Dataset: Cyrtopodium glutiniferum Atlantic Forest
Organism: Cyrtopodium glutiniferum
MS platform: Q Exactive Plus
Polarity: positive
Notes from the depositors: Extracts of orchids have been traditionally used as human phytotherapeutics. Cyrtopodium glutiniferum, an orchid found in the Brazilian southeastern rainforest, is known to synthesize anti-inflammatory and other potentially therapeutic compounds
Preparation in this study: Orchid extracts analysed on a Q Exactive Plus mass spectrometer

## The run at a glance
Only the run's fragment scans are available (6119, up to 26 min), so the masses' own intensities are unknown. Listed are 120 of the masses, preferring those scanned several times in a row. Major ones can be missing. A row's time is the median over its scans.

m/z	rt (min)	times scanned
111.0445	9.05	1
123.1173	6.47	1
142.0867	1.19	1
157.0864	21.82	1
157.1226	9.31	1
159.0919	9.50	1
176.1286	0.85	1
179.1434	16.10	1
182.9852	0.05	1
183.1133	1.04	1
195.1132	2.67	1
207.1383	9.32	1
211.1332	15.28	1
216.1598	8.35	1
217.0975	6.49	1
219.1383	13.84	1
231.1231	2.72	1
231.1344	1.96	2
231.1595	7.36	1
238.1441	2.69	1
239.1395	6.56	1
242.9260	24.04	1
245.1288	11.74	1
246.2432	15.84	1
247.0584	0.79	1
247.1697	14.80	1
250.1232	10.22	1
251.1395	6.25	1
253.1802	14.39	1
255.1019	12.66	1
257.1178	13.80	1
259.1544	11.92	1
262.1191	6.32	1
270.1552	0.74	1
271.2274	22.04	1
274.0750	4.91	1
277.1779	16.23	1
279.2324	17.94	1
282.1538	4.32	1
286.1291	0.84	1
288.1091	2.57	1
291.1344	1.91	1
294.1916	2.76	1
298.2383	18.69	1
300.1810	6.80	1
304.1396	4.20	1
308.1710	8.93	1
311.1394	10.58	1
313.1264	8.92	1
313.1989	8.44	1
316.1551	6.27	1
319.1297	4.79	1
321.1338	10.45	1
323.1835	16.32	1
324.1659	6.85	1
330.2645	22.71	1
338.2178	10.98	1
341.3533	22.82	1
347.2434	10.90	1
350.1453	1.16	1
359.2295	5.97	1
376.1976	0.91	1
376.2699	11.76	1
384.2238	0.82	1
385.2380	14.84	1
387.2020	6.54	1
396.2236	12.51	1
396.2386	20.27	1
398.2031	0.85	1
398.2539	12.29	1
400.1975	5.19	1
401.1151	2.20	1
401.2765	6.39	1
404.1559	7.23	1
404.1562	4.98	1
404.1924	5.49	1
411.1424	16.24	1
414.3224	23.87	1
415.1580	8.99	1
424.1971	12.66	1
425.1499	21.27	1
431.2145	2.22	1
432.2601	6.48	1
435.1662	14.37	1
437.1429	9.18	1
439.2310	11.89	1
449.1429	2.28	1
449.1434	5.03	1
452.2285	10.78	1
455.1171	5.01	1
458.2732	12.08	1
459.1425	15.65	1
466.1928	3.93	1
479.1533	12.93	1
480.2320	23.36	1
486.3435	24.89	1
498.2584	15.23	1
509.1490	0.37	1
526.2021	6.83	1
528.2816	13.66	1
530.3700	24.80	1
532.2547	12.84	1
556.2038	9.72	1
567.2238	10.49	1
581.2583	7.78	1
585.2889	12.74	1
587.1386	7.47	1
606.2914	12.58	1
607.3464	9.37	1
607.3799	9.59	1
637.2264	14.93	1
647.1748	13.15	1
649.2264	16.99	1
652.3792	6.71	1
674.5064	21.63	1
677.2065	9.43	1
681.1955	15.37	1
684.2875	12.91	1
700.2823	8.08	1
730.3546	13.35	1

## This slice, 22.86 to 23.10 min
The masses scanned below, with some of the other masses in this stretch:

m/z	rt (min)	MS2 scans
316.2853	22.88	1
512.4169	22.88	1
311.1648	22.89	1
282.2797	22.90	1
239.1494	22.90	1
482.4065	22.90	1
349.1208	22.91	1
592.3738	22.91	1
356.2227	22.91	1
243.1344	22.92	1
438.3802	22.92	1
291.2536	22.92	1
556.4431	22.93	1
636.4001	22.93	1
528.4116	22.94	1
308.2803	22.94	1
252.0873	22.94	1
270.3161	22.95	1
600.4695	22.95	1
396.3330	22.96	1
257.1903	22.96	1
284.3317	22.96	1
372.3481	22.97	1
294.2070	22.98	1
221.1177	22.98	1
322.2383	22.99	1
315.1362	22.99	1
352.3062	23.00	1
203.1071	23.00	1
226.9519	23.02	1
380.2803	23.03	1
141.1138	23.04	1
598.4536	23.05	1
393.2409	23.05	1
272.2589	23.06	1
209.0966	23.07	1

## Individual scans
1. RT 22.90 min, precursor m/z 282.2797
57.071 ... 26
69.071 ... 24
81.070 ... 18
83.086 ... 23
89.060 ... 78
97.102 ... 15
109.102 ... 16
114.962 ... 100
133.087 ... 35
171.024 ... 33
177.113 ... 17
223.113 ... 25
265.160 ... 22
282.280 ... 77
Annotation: Ion formula probably C18H36NO+. Some main peaks are unassigned, so the spectrum may be mixed.

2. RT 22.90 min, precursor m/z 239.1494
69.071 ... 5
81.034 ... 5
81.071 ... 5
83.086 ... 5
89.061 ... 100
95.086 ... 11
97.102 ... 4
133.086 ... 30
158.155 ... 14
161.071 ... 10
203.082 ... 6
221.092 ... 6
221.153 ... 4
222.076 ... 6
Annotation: [M+H]+ of C10H22O6; a weak lead is pentaethylene glycol, OCCOCCOCCOCCOCCO or something close to it. Confidence 0.58. Likely class: Organooxygen compounds.
Assigned peaks:
69.071: C5H9+
81.034: C5H5O+
81.071: C6H9+
83.086: C6H11+
89.061: C4H9O2+ loss of C6H14O4
95.086: C7H11+
133.086: C6H13O3+ loss of C4H10O3
Candidates for C10H22O6 [M+H]+, with the chance of each:
pentaethylene glycol, OCCOCCOCCOCCOCCO 0.43
other 0.57

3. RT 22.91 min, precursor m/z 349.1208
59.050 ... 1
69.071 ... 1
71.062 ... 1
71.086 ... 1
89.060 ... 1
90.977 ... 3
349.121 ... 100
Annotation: Ion formula probably C20H22KO3+. This ion alone may not settle the call.

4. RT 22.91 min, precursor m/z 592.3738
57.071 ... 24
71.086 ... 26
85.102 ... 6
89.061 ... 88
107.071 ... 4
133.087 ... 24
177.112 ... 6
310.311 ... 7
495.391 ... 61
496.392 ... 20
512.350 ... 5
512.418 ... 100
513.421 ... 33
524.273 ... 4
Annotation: Ion formula probably C26H58NO11S+. Confidence 0.89.
Assigned peaks:
57.071: C4H9+
71.086: C5H11+
85.102: C6H13+
89.061: C4H9O2+
107.071: C4H11O3+
133.087: C6H13O3+
177.112: C8H17O4+
310.311: C20H40NO+
495.391: C26H55O8+ loss of H3NO3S

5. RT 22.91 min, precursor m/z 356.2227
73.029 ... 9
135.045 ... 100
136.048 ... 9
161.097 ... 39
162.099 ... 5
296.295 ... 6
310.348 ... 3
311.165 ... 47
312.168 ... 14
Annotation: Likely formula C22H26O3 ([M+NH4]+, ion C22H30NO3+). Confidence 0.96.
Assigned peaks:
73.029: C3H5O2+
135.045: C8H7O2+
161.097: C11H13O+ loss of C11H17NO2
311.165: C20H23O3+ loss of C2H7N

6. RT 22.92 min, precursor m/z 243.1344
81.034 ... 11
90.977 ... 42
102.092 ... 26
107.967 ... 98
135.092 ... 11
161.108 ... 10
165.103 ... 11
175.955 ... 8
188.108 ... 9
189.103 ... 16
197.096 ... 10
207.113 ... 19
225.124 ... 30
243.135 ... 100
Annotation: Ion formula probably C11H19N2O4+.

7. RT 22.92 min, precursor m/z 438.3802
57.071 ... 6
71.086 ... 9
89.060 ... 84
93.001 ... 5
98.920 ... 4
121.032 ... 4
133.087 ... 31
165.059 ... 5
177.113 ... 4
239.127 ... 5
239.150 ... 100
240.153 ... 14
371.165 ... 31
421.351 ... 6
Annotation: Likely formula C23H48O6 ([M+NH4]+, ion C23H52NO6+). Confidence 0.91. Likely class: Organooxygen compounds.
Assigned peaks:
57.071: C4H9+
71.086: C5H11+
239.150: C10H23O6+ loss of C13H29N

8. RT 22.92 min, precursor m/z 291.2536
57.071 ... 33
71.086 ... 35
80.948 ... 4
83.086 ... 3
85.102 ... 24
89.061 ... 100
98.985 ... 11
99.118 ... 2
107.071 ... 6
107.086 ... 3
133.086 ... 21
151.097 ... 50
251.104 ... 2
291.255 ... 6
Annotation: [M+H]+ of C16H34O4; a weak lead is 2-[2-(2-decoxyethoxy)ethoxy]ethanol, CCCCCCCCCCOCCOCCOCCO or something close to it. Confidence 0.53. Likely class: Organooxygen compounds.
Assigned peaks:
57.071: C4H9+
71.086: C5H11+
85.102: C6H13+
107.071: C4H11O3+ loss of C12H24O
151.097: C6H15O4+ loss of C10H20
291.255: C16H35O4+ (precursor)

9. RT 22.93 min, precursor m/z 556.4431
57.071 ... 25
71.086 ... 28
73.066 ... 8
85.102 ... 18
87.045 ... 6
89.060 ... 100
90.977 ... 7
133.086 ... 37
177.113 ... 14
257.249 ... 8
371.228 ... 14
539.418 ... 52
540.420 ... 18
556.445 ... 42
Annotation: The ion is C28H62NO9+. Confidence 1.00. Likely class: Organooxygen compounds.
Assigned peaks:
57.071: C4H9+
71.086: C5H11+
73.066: C4H9O+
85.102: C6H13+
87.045: C4H7O2+
89.060: C4H9O2+
133.086: C6H13O3+
177.113: C8H17O4+
257.249: C16H33O2+
539.418: C28H59O9+ loss of NH3
556.445: C28H62NO9+ (precursor)

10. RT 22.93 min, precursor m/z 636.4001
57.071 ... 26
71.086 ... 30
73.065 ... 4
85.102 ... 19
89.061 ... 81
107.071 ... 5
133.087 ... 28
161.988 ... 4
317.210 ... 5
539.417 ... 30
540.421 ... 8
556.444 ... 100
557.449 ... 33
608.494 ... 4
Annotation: Ion formula probably C28H62NO12S+. Confidence 0.89.
Assigned peaks:
57.071: C4H9+
71.086: C5H11+
85.102: C6H13+
89.061: C4H9O2+
107.071: C4H11O3+
133.087: C6H13O3+
539.417: C28H59O9+ loss of H3NO3S

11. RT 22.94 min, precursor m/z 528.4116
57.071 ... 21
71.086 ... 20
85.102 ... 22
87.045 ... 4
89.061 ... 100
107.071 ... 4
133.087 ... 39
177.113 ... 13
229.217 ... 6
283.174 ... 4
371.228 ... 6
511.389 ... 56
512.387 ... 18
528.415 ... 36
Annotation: [M+NH4]+ of C26H54O9; a weak lead is CCCCCCCCCCOCCOCCOCCOCCOCCOCCOCCOCCO or something close to it. Confidence 0.69. Likely class: Organooxygen compounds.
Assigned peaks:
57.071: C4H9+
71.086: C5H11+
85.102: C6H13+
87.045: C4H7O2+
89.061: C4H9O2+
133.087: C6H13O3+
177.113: C8H17O4+
229.217: C14H29O2+
511.389: C26H55O9+ loss of NH3
528.415: C26H58NO9+ (precursor)

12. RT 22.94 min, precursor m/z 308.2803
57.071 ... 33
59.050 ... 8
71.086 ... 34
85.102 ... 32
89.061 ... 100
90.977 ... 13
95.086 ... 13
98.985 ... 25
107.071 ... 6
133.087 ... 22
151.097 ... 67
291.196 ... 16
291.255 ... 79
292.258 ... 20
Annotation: Appears at about the same time as scan 8, and together they fit one molecule, C16H34O4, as [M+H]+ there and [M+NH4]+ here. The ion is then C16H38NO4+.
Assigned peaks:
57.071: C4H9+
59.050: C3H7O+
71.086: C5H11+
85.102: C6H13+
95.086: C7H11+
107.071: C4H11O3+
151.097: C6H15O4+ loss of C10H23N
291.255: C16H35O4+ loss of NH3
Candidates for C16H34O4 [M+NH4]+, with the chance of each:
2-[2-(2-decoxyethoxy)ethoxy]ethanol, CCCCCCCCCCOCCOCCOCCO 0.49
2-[2-[2-(8-methylnonoxy)ethoxy]ethoxy]ethanol, CC(C)CCCCCCCOCCOCCOCCO 0.14
2-[2-[2-(3-methylnonoxy)ethoxy]ethoxy]ethanol, CCCCCCC(C)CCOCCOCCOCCO 0.06
2-[2-[2-(7-methylnonoxy)ethoxy]ethoxy]ethanol, CCC(C)CCCCCCOCCOCCOCCO 0.04
other 0.27

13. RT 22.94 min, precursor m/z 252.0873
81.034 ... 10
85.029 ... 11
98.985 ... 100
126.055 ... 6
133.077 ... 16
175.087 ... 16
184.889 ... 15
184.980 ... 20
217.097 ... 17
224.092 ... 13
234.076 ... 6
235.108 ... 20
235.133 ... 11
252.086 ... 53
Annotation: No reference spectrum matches. No formula scored well. Small ions: 133.077 C8H9N2+, 126.055 C6H8NO2+, 85.029 C4H5O2+, 81.034 C5H5O+.

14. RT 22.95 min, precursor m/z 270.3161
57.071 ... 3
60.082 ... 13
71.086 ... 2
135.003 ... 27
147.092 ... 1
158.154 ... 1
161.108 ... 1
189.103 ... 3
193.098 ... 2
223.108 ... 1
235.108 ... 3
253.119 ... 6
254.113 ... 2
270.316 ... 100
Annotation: Ion formula probably C18H40N+. The call may need more than this one scan.

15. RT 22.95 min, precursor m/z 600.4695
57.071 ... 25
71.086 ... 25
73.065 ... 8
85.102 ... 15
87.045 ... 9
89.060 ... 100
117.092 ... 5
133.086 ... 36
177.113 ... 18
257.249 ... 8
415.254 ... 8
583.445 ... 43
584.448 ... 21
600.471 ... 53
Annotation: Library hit: Polidocanol; C30H62O10; [M+NH4]+; CCCCCCCCCCCCOCCOCCOCCOCCOCCOCCOCCOCCOCCO. Chain, branch and double-bond positions are not determined. Compound class: Organic oxygen compounds / Organooxygen compounds.
Assigned peaks:
57.071: C4H9+
71.086: C5H11+
73.065: C4H9O+
85.102: C6H13+
89.060: C4H9O2+
117.092: C6H13O2+
133.086: C6H13O3+
177.113: C8H17O4+
257.249: C16H33O2+
600.471: C30H66NO10+ (precursor)

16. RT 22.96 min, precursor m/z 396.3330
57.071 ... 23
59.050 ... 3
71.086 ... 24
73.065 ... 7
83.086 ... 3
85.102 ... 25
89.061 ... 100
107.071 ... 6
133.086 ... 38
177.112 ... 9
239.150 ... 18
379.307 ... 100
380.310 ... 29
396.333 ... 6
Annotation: Likely formula C20H42O6 ([M+NH4]+, ion C20H46NO6+). Confidence 0.95. Likely class: Organooxygen compounds.
Assigned peaks:
57.071: C4H9+
71.086: C5H11+
73.065: C4H9O+
85.102: C6H13+
89.061: C4H9O2+
107.071: C4H11O3+
133.086: C6H13O3+
177.112: C8H17O4+
239.150: C10H23O6+ loss of C10H23N
379.307: C20H43O6+ loss of NH3
396.333: C20H46NO6+ (precursor)
Candidates for C20H42O6 [M+NH4]+, with the chance of each:
2-[2-[2-[2-(2-decoxyethoxy)ethoxy]ethoxy]ethoxy]ethanol, CCCCCCCCCCOCCOCCOCCOCCOCCO 0.35
CC(C)CCCCCCCOCCOCCOCCOCCOCCO 0.11
CCCCCCC(C)CCOCCOCCOCCOCCOCCO 0.05
CCCCC(C)CCCCOCCOCCOCCOCCOCCO 0.05
CCCCCCCC(C)COCCOCCOCCOCCOCCO 0.05
other 0.39

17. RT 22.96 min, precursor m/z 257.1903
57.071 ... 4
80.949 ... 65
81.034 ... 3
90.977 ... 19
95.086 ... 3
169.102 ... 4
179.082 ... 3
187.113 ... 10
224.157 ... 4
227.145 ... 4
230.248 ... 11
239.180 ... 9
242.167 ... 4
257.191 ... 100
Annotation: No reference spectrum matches. No formula scored well. Losses from the precursor: H2O to 239.180. Small ions: 169.102 C13H13+, 57.071 C4H9+.

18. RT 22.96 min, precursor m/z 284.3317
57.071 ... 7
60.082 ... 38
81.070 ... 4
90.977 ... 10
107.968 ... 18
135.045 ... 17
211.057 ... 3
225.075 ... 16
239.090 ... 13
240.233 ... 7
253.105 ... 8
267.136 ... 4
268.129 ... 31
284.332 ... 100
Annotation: The ion is C19H42N+.

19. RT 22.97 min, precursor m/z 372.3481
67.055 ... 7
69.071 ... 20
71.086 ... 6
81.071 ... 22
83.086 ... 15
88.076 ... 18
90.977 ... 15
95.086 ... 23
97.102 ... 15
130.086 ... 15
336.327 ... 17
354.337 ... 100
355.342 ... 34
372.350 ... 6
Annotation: Likely formula C22H45NO3 ([M+H]+, ion C22H46NO3+).

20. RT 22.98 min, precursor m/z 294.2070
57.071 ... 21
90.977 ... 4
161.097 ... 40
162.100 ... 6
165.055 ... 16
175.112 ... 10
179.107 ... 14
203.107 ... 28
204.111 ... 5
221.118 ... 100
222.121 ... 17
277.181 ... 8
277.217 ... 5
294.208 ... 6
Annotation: The ion is C17H28NO3+. Confidence 1.00.
Assigned peaks:
57.071: C4H9+
161.097: C11H13O+ loss of C6H15NO2
165.055: C9H9O3+ loss of C8H19N
175.112: C12H15O+ loss of C5H13NO2
179.107: C11H15O2+ loss of C6H13NO
221.118: C13H17O3+ loss of C4H11N
277.181: C17H25O3+ loss of NH3
294.208: C17H28NO3+ (precursor)

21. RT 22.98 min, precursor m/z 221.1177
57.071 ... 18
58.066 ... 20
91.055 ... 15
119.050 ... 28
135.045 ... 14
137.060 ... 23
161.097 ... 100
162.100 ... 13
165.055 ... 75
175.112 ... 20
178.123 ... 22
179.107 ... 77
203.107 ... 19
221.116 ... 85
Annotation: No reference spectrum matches. No formula scored well. Losses from the precursor: C2H2O to 179.107, CH2O2 to 175.112, C4H8 to 165.055, C2H4O2 to 161.097. Small ions: 161.097 C11H13O+, 91.055 C7H7+.

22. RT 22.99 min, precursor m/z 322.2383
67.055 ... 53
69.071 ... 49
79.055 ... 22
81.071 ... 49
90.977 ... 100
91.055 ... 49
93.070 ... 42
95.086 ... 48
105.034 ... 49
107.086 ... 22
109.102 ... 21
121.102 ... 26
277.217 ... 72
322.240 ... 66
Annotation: The ion is C19H32NO3+. Confidence 0.99.
Assigned peaks:
67.055: C5H7+
69.071: C5H9+
79.055: C6H7+
81.071: C6H9+
91.055: C7H7+
93.070: C7H9+
95.086: C7H11+
105.034: C7H5O+
107.086: C8H11+
109.102: C8H13+
121.102: C9H13+
322.240: C19H32NO3+ (precursor)

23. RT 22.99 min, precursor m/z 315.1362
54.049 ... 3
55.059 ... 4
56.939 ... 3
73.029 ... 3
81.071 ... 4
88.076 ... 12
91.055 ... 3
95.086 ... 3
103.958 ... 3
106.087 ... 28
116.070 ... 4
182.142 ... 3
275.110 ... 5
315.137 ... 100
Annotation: The ion is C17H24KO3+. This ion alone may not settle the call.

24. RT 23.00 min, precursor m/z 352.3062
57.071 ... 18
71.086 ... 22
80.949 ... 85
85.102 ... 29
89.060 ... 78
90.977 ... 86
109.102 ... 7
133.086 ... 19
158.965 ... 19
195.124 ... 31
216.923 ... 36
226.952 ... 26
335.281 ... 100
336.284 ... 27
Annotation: [M+NH4]+ of C18H38O5; a weak lead is 2-[2-[2-(2-decoxyethoxy)ethoxy]ethoxy]ethanol, CCCCCCCCCCOCCOCCOCCOCCO or something close to it. Confidence 0.58. Likely class: Organooxygen compounds.
Assigned peaks:
57.071: C4H9+
71.086: C5H11+
85.102: C6H13+
109.102: C8H13+
195.124: C8H19O5+ loss of C10H23N
335.281: C18H39O5+ loss of NH3

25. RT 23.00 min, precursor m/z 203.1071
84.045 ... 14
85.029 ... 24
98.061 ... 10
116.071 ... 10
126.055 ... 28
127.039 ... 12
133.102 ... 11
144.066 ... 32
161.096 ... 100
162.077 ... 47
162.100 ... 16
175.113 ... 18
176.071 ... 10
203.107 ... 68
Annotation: Ion formula probably C13H15O2+.

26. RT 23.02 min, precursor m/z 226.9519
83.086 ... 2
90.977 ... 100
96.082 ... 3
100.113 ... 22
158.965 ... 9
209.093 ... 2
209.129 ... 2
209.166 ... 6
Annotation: Likely salt cluster ion. Confidence 0.97.

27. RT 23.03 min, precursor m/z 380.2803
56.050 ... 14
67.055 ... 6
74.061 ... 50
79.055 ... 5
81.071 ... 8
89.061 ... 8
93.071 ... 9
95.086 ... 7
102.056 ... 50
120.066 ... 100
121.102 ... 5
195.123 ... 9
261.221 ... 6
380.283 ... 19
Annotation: Likely formula C22H37NO4 ([M+H]+, ion C22H38NO4+). Confidence 0.97. Likely class: Carboxylic acids and derivatives.
Assigned peaks:
56.050: C3H6N+
67.055: C5H7+
74.061: C3H8NO+
79.055: C6H7+
81.071: C6H9+
93.071: C7H9+
95.086: C7H11+
102.056: C4H8NO2+
120.066: C4H10NO3+
121.102: C9H13+
380.283: C22H38NO4+ (precursor)

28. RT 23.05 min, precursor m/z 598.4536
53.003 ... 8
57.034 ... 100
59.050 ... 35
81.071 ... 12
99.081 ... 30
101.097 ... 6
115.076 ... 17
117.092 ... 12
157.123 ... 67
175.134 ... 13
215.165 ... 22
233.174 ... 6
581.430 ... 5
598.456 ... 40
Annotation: Likely formula C30H60O10 ([M+NH4]+, ion C30H64NO10+). Confidence 0.94.
Assigned peaks:
53.003: C3HO+
57.034: C3H5O+
59.050: C3H7O+
81.071: C6H9+
99.081: C6H11O+
101.097: C6H13O+
115.076: C6H11O2+
117.092: C6H13O2+
157.123: C9H17O2+
175.134: C9H19O3+
215.165: C12H23O3+
581.430: C30H61O10+ loss of NH3
598.456: C30H64NO10+ (precursor)
Candidates for C30H60O10 [M+NH4]+, with the chance of each:
C=CCOCC(C)OCC(C)OCC(C)OCC(C)OCC(C)OCC(C)OCC(C)OCC(C)OCC(C)O (in silico) 0.08
C=CCOC(C)COC(C)COC(C)COC(C)COC(C)COC(C)COC(C)COC(C)COC(C)CO (in silico) 0.08
other 0.84

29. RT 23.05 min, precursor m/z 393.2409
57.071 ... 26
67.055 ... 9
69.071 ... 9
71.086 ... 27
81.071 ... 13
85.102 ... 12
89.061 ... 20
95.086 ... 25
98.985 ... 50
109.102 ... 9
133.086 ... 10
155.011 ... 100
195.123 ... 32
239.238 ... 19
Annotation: The ion is C19H38O6P+. Confidence 1.00. Likely class: Glycerophospholipids.
Assigned peaks:
57.071: C4H9+
67.055: C5H7+
69.071: C5H9+
71.086: C5H11+
81.071: C6H9+
85.102: C6H13+
89.061: C4H9O2+
95.086: C7H11+
98.985: H4O4P+
109.102: C8H13+
133.086: C6H13O3+
155.011: C3H8O5P+
239.238: C16H31O+ loss of C3H7O5P

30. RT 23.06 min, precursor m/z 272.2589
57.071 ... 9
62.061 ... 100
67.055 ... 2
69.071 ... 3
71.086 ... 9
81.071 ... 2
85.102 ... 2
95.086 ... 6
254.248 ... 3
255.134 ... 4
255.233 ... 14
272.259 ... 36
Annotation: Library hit: Myristoyl Ethanolamide; C16H33NO2; [M+H]+; CCCCCCCCCCCCCC(=O)NCCO. In shorthand, NAE 14:0. Branching and double-bond position are not determined by this spectrum.
Assigned peaks:
57.071: C4H9+
62.061: C2H8NO+
67.055: C5H7+
69.071: C5H9+
71.086: C5H11+
81.071: C6H9+
85.102: C6H13+ loss of C10H21NO2
95.086: C7H11+
254.248: C16H32NO+ loss of H2O
272.259: C16H34NO2+ (precursor)

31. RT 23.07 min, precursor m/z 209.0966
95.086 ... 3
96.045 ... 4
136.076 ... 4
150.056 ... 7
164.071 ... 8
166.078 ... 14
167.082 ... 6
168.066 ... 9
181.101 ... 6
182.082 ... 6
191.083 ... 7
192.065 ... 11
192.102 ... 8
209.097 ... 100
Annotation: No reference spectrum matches. No formula scored well. Losses from the precursor: CO to 181.101.

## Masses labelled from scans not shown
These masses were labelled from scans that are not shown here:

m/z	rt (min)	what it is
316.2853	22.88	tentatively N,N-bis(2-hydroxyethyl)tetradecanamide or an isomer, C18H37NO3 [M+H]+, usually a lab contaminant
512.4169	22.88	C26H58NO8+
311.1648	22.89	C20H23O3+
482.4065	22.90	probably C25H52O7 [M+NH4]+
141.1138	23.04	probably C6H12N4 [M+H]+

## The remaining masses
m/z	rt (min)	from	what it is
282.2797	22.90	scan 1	tentatively C18H36NO+ (the spectrum may be mixed)
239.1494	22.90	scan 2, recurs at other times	tentatively pentaethylene glycol or an isomer, C10H22O6 [M+H]+, usually a lab contaminant (perhaps background, or a peak's tail)
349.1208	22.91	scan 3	tentatively C20H22KO3+
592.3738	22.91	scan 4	tentatively C26H58NO11S+
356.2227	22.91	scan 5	probably C22H26O3 [M+NH4]+
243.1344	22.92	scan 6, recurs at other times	tentatively C11H19N2O4+ (perhaps background, or a peak's tail)
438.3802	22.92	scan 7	probably C23H48O6 [M+NH4]+
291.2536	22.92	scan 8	tentatively 2-[2-(2-decoxyethoxy)ethoxy]ethanol or an isomer, C16H34O4 [M+H]+, usually a lab contaminant
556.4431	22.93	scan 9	C28H62NO9+
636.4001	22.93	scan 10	tentatively C28H62NO12S+
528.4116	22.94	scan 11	tentatively CCCCCCCCCCOCCOCCOCCOCCOCCOCCOCCOCCO or an isomer, C26H54O9 [M+NH4]+, usually a lab contaminant
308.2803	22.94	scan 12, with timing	probably [M+NH4]+ of the molecule that gives 291.2536 (tentatively 2-[2-(2-decoxyethoxy)ethoxy]ethanol or an isomer), usually a lab contaminant
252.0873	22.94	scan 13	no label
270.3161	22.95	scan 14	tentatively C18H40N+
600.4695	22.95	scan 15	putatively Polidocanol or an isomer, C30H62O10 [M+NH4]+, usually a lab contaminant
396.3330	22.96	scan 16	probably C20H42O6 [M+NH4]+
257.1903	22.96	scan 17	no label
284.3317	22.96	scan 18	probably C19H42N+
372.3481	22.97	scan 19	probably C22H45NO3 [M+H]+
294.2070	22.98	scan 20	C17H28NO3+
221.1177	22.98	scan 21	no label
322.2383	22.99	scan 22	C19H32NO3+
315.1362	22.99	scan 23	probably C17H24KO3+
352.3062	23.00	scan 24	tentatively 2-[2-[2-(2-decoxyethoxy)ethoxy]ethoxy]ethanol or an isomer, C18H38O5 [M+NH4]+, usually a lab contaminant
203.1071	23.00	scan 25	tentatively C13H15O2+
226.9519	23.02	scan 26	probably a salt cluster ion
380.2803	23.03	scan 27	probably C22H37NO4 [M+H]+
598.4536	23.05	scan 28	probably C30H60O10 [M+NH4]+
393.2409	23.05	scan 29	C19H38O6P+
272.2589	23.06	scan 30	putatively Myristoyl Ethanolamide or an isomer, C16H33NO2 [M+H]+
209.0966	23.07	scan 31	no label

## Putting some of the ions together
- At 22.92 min, 2 masses probably come from one molecule, tentatively 2-[2-(2-decoxyethoxy)ethoxy]ethanol or an isomer (C16H34O4), usually a lab contaminant: 291.2536 [M+H]+ and 308.2803 [M+NH4]+.